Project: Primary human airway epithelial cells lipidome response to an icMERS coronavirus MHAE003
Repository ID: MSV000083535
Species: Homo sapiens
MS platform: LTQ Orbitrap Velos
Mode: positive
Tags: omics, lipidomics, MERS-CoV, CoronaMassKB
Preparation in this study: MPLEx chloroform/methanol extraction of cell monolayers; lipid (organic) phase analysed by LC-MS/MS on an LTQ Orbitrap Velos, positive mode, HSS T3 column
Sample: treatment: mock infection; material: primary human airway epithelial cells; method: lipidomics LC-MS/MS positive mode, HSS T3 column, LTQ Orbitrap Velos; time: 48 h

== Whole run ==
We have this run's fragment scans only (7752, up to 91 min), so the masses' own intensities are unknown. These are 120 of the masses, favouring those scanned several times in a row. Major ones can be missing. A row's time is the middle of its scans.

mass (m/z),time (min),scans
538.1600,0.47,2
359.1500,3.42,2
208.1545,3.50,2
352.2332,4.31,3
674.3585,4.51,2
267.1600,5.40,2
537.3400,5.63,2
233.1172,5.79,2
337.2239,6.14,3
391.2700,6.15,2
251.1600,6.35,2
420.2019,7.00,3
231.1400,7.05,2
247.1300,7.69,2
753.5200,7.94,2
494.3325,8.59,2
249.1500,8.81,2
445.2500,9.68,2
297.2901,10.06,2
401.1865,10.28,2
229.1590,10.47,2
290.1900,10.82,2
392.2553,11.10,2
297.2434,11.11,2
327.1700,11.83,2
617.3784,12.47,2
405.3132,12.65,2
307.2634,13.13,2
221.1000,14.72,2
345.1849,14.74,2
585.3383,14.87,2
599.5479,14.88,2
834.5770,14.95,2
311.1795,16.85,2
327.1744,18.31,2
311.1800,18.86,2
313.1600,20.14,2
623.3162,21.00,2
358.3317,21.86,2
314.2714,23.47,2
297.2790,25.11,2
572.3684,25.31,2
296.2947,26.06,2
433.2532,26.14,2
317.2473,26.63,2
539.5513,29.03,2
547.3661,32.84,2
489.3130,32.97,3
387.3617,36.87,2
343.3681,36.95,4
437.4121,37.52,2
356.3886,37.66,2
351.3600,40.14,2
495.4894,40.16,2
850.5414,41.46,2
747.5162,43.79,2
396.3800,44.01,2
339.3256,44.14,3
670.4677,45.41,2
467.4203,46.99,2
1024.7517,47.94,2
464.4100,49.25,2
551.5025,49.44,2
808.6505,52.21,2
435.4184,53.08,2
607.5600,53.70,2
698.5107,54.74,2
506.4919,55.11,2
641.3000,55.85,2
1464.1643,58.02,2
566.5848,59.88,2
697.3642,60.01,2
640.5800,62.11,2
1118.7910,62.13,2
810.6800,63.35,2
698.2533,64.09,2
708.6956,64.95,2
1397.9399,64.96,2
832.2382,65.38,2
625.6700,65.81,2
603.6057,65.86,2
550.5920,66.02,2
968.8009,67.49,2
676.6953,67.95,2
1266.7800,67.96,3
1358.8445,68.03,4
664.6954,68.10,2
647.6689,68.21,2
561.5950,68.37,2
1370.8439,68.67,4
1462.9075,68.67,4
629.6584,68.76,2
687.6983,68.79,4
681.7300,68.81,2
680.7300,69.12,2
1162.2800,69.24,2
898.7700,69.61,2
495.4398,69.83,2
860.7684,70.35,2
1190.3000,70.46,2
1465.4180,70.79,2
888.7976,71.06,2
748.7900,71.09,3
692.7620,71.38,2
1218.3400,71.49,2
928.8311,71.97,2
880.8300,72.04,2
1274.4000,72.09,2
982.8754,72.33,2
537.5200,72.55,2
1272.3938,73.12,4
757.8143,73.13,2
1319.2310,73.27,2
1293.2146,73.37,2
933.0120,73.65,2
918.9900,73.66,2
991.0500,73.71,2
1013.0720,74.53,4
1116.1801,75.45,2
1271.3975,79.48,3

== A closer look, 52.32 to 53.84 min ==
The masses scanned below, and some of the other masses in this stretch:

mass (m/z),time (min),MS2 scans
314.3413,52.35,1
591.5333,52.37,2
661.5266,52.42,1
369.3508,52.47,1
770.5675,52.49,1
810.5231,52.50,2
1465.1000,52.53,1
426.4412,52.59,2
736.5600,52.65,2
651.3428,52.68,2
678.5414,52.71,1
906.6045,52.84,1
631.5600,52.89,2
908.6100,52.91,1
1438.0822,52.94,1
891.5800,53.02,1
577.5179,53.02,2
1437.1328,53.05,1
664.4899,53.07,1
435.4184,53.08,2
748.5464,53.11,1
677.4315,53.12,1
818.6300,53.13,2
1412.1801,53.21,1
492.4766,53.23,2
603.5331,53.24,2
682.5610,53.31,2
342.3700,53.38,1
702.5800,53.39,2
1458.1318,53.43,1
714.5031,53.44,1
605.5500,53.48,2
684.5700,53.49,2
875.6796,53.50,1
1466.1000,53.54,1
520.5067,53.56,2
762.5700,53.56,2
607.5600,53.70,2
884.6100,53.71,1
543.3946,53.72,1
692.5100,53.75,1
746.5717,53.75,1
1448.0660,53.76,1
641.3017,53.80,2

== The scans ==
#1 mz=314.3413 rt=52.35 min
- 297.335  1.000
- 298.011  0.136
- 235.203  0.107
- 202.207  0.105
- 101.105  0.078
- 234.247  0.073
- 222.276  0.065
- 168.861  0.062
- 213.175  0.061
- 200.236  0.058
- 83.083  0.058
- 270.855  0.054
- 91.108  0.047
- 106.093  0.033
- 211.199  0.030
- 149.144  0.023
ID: Best ion formula, uncertain: C20H44NO+. Some main peaks are unassigned, so the spectrum may be mixed.

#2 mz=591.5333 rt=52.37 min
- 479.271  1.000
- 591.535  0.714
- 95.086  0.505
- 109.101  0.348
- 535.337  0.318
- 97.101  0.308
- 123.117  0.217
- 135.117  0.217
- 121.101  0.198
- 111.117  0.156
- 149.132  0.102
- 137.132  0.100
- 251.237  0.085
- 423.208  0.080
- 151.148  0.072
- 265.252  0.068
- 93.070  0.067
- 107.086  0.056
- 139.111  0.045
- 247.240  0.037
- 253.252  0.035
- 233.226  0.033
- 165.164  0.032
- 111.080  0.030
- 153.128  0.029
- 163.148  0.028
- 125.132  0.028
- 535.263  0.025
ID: Ion formula C38H71O4+; adduct and structure open. Class: Glycerolipids.
Annotated peaks: 93.070 C7H9+; 95.086 C7H11+; 97.101 C7H13+; 107.086 C8H11+; 109.101 C8H13+; 111.117 C8H15+; 121.101 C9H13+; 123.117 C9H15+; 135.117 C10H15+; 137.132 C10H17+; 139.111 C9H15O+; 149.132 C11H17+; 151.148 C11H19+; 251.237 C17H31O+; 265.252 C18H33O+; 591.535 C38H71O4+ precursor

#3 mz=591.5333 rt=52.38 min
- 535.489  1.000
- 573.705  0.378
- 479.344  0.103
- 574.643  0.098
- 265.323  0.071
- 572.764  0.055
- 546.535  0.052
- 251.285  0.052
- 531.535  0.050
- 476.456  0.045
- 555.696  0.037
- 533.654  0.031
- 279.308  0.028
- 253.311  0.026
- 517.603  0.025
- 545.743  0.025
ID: Best ion formula, uncertain: C38H71O4+.

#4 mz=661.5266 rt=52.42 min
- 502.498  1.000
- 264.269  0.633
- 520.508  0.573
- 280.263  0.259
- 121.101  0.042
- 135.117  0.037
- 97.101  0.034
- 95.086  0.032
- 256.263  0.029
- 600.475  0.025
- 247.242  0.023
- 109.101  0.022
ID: Likely the lipid PE-Cer 34:1;O2 (C36H73N2O6P, [M+H]+).
Annotated peaks: 121.101 C9H13+; 264.269 C18H34N+; 280.263 C18H34NO+; 502.498 C34H64NO+; 520.508 C34H66NO2+ (C2H8NO4P lost)

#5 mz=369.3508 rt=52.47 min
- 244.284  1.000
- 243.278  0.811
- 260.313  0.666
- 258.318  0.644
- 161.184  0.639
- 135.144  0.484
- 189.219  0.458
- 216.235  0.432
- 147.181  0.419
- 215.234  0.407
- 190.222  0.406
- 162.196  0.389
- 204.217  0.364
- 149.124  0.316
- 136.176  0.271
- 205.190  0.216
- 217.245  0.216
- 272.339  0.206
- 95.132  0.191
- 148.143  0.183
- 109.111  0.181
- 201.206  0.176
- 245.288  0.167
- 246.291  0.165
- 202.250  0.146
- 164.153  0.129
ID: Ion formula C27H45+; adduct and structure open. A better scan would help confirm this. Some main peaks are unassigned, so the spectrum may be mixed.

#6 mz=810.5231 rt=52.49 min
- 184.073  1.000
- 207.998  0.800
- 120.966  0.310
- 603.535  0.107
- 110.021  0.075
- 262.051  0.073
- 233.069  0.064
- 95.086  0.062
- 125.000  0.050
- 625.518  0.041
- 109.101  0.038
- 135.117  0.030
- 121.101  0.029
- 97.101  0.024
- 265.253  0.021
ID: Ion formula C42H78NNaO10P+; adduct and structure open. Class: Glycerophospholipids.
Annotated peaks: 95.086 C7H11+; 110.021 C3H5NNaO2+; 207.998 C3H8NNaO6P+

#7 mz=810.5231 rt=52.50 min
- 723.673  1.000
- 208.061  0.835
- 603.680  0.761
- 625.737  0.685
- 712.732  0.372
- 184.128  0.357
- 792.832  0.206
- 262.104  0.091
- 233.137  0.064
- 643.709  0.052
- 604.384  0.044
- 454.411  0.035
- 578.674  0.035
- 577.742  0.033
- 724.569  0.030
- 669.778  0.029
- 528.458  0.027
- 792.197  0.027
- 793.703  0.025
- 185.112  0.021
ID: Ion formula C42H78NNaO10P+; adduct and structure open. A better scan would help confirm this. Some main peaks are unassigned, so the spectrum may be mixed.

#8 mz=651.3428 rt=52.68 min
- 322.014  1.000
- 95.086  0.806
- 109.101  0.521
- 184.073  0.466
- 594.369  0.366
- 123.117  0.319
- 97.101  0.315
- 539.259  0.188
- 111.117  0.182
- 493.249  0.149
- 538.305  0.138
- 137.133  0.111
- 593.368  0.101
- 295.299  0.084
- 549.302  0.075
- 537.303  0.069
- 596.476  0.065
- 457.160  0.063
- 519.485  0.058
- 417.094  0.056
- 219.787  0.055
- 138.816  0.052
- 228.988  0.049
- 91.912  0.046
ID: Fragments with one fitting formula: 137.133 C10H17+, 123.117 C9H15+, 111.117 C8H15+, 109.101 C8H13+, 97.101 C7H13+, 95.086 C7H11+.

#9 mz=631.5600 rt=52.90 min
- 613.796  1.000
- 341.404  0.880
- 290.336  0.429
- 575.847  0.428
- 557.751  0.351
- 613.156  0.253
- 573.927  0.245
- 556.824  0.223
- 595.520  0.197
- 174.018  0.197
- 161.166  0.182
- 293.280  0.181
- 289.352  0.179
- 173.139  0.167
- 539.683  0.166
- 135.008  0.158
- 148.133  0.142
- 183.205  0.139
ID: Fragments with one fitting formula: 173.139 C7H17N4O+, 148.133 C7H18NO2+.

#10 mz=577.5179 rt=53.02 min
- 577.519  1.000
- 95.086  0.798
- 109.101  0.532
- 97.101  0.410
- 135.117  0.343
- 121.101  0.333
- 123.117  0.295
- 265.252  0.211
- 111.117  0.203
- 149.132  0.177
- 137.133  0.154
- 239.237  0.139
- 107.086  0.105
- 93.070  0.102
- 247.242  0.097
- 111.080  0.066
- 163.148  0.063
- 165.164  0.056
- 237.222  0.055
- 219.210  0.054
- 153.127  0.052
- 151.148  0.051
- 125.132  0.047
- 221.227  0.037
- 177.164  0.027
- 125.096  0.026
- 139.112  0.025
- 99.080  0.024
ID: Ion formula C37H69O4+; adduct and structure open. Class: Glycerolipids.
Annotated peaks: 93.070 C7H9+; 95.086 C7H11+; 97.101 C7H13+; 107.086 C8H11+; 109.101 C8H13+; 111.080 C7H11O+; 111.117 C8H15+; 121.101 C9H13+; 123.117 C9H15+; 125.132 C9H17+; 135.117 C10H15+; 137.133 C10H17+; 149.132 C11H17+; 151.148 C11H19+; 153.127 C10H17O+; 163.148 C12H19+; 165.164 C12H21+; 219.210 C16H27+; 221.227 C16H29+; 237.222 C16H29O+; 239.237 C16H31O+; 247.242 C18H31+; 265.252 C18H33O+; 577.519 C37H69O4+ precursor

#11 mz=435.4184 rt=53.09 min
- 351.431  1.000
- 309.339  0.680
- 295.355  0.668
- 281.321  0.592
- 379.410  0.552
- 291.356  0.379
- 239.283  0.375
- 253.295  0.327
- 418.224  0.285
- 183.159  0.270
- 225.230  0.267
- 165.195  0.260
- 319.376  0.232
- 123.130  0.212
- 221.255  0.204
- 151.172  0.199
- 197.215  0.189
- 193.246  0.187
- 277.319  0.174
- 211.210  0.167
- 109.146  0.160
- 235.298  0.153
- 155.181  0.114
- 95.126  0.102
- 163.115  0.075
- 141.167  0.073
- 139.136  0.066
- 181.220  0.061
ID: Ion formula C29H55O2+; adduct and structure open. A better scan would help confirm this. Some main peaks are unassigned, so the spectrum may be mixed.

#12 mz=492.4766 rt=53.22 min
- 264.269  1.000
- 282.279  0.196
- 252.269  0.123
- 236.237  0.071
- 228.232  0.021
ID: Lipid: Cer 18:1;O2/14:0 (C32H63NO3, [M+H-H2O]+).
Annotated peaks: 236.237 C16H30N+; 252.269 C17H34N+; 264.269 C18H34N+; 282.279 C18H36NO+

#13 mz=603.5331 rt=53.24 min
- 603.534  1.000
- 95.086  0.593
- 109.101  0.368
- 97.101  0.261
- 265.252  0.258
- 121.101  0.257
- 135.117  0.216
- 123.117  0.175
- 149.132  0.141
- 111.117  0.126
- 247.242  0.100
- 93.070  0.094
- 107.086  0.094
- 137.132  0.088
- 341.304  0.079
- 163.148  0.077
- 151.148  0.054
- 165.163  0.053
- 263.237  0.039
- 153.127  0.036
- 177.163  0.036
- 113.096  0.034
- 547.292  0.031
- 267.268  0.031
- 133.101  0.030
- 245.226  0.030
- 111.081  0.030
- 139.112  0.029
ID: C39H71O4+; most likely C39H72O5 as [M+H-H2O]+. No structure assigned. Class: Glycerolipids.
Annotated peaks: 93.070 C7H9+; 95.086 C7H11+; 97.101 C7H13+; 107.086 C8H11+; 109.101 C8H13+; 111.081 C7H11O+; 111.117 C8H15+; 113.096 C7H13O+; 121.101 C9H13+; 123.117 C9H15+; 133.101 C10H13+; 135.117 C10H15+; 137.132 C10H17+; 139.112 C9H15O+; 149.132 C11H17+; 151.148 C11H19+; 153.127 C10H17O+; 163.148 C12H19+; 165.163 C12H21+; 177.163 C13H21+; 245.226 C18H29+; 247.242 C18H31+; 263.237 C18H31O+; 265.252 C18H33O+; 267.268 C18H35O+; 341.304 C21H41O3+; 603.534 C39H71O4+ precursor

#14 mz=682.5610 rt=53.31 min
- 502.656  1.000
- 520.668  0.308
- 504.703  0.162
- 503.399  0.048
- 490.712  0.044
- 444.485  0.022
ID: Ion formula C40H76NO7+; adduct and structure open. A better scan would help confirm this. Some main peaks are unassigned, so the spectrum may be mixed.

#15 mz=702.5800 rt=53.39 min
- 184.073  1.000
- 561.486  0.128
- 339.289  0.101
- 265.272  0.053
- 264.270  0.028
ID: Ranked ion formulas (unconfirmed): C40H81NO6P+, score 0.57. Top candidate: [M+H]+ of C40H80NO6P. Under C40H81NO6P+: fragment formulas: 339.289 C21H39O3+, 184.073 C5H15NO4P+.

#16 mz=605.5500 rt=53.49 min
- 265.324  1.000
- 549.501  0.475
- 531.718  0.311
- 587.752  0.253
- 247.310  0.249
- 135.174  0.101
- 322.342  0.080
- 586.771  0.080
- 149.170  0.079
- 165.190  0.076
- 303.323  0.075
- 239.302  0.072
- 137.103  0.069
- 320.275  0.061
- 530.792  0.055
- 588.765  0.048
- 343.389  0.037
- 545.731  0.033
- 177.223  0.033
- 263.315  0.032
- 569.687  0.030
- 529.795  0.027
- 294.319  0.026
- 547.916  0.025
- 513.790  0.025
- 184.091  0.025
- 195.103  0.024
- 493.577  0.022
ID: Ion formula C39H73O4+; adduct and structure open. A better scan would help confirm this.

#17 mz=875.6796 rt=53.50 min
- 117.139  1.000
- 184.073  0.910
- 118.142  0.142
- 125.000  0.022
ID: C48H96N2O9P+; most likely C48H92NO9P as [M+NH4]+. No structure assigned.
Annotated peaks: 117.139 C6H17N2+; 184.073 C5H15NO4P+

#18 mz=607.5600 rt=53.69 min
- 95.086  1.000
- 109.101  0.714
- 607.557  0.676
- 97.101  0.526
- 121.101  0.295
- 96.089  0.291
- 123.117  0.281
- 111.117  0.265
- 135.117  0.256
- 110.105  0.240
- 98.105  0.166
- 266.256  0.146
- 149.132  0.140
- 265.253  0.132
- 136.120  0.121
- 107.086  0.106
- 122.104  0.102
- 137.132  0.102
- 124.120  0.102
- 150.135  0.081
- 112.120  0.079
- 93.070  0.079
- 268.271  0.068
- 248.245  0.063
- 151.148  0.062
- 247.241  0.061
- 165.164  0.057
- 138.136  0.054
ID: Fragments with one fitting formula: 165.164 C12H21+, 151.148 C11H19+, 149.132 C11H17+, 137.132 C10H17+, 135.117 C10H15+, 123.117 C9H15+, 121.101 C9H13+, 111.117 C8H15+, 109.101 C8H13+, 107.086 C8H11+, 97.101 C7H13+, 95.086 C7H11+, 93.070 C7H9+.

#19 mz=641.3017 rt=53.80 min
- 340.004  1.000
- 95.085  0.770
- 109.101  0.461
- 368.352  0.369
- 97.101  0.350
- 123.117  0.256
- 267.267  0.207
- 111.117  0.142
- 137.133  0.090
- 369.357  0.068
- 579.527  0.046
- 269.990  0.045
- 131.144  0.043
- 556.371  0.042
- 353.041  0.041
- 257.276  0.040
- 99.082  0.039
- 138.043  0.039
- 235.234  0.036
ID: Fragments with one fitting formula: 137.133 C10H17+, 123.117 C9H15+, 111.117 C8H15+, 109.101 C8H13+, 97.101 C7H13+, 95.085 C7H11+.

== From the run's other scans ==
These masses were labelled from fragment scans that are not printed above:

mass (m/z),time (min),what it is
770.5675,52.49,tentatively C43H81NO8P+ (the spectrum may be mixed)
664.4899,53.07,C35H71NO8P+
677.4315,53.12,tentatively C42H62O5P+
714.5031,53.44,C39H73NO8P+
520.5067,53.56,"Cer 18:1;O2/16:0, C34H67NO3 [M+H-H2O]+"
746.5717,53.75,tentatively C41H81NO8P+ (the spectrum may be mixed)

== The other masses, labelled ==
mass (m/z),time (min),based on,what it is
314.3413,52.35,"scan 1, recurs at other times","tentatively C20H44NO+ (the spectrum may be mixed) (perhaps background, or a peak's tail)"
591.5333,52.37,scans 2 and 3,C38H71O4+
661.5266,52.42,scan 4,"likely PE-Cer 34:1;O2, C36H73N2O6P [M+H]+"
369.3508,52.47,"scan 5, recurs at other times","probably C27H45+ (the spectrum may be mixed) (perhaps background, or a peak's tail)"
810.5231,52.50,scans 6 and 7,C42H78NNaO10P+
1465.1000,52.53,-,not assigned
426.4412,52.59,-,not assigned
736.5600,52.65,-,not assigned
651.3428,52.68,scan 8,not assigned
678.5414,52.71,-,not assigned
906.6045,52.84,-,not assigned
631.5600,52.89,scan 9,not assigned
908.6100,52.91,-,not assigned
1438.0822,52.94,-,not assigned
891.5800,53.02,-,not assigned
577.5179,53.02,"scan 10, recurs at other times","C37H69O4+ (perhaps background, or a peak's tail)"
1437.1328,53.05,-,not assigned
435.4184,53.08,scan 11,probably C29H55O2+ (the spectrum may be mixed)
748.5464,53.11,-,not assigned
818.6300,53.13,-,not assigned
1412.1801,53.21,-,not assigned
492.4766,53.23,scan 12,"Cer 18:1;O2/14:0, C32H63NO3 [M+H-H2O]+"
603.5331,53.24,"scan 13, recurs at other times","probably C39H72O5 [M+H-H2O]+ (perhaps background, or a peak's tail)"
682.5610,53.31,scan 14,probably C40H76NO7+ (the spectrum may be mixed)
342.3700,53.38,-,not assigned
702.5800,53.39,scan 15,not assigned
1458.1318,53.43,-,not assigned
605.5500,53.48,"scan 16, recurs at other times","probably C39H73O4+ (perhaps background, or a peak's tail)"
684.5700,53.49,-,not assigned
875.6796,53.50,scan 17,probably C48H92NO9P [M+NH4]+
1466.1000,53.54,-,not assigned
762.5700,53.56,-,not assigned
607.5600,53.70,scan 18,not assigned
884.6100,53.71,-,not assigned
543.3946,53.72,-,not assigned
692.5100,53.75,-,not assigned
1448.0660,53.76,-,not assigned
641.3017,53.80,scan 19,not assigned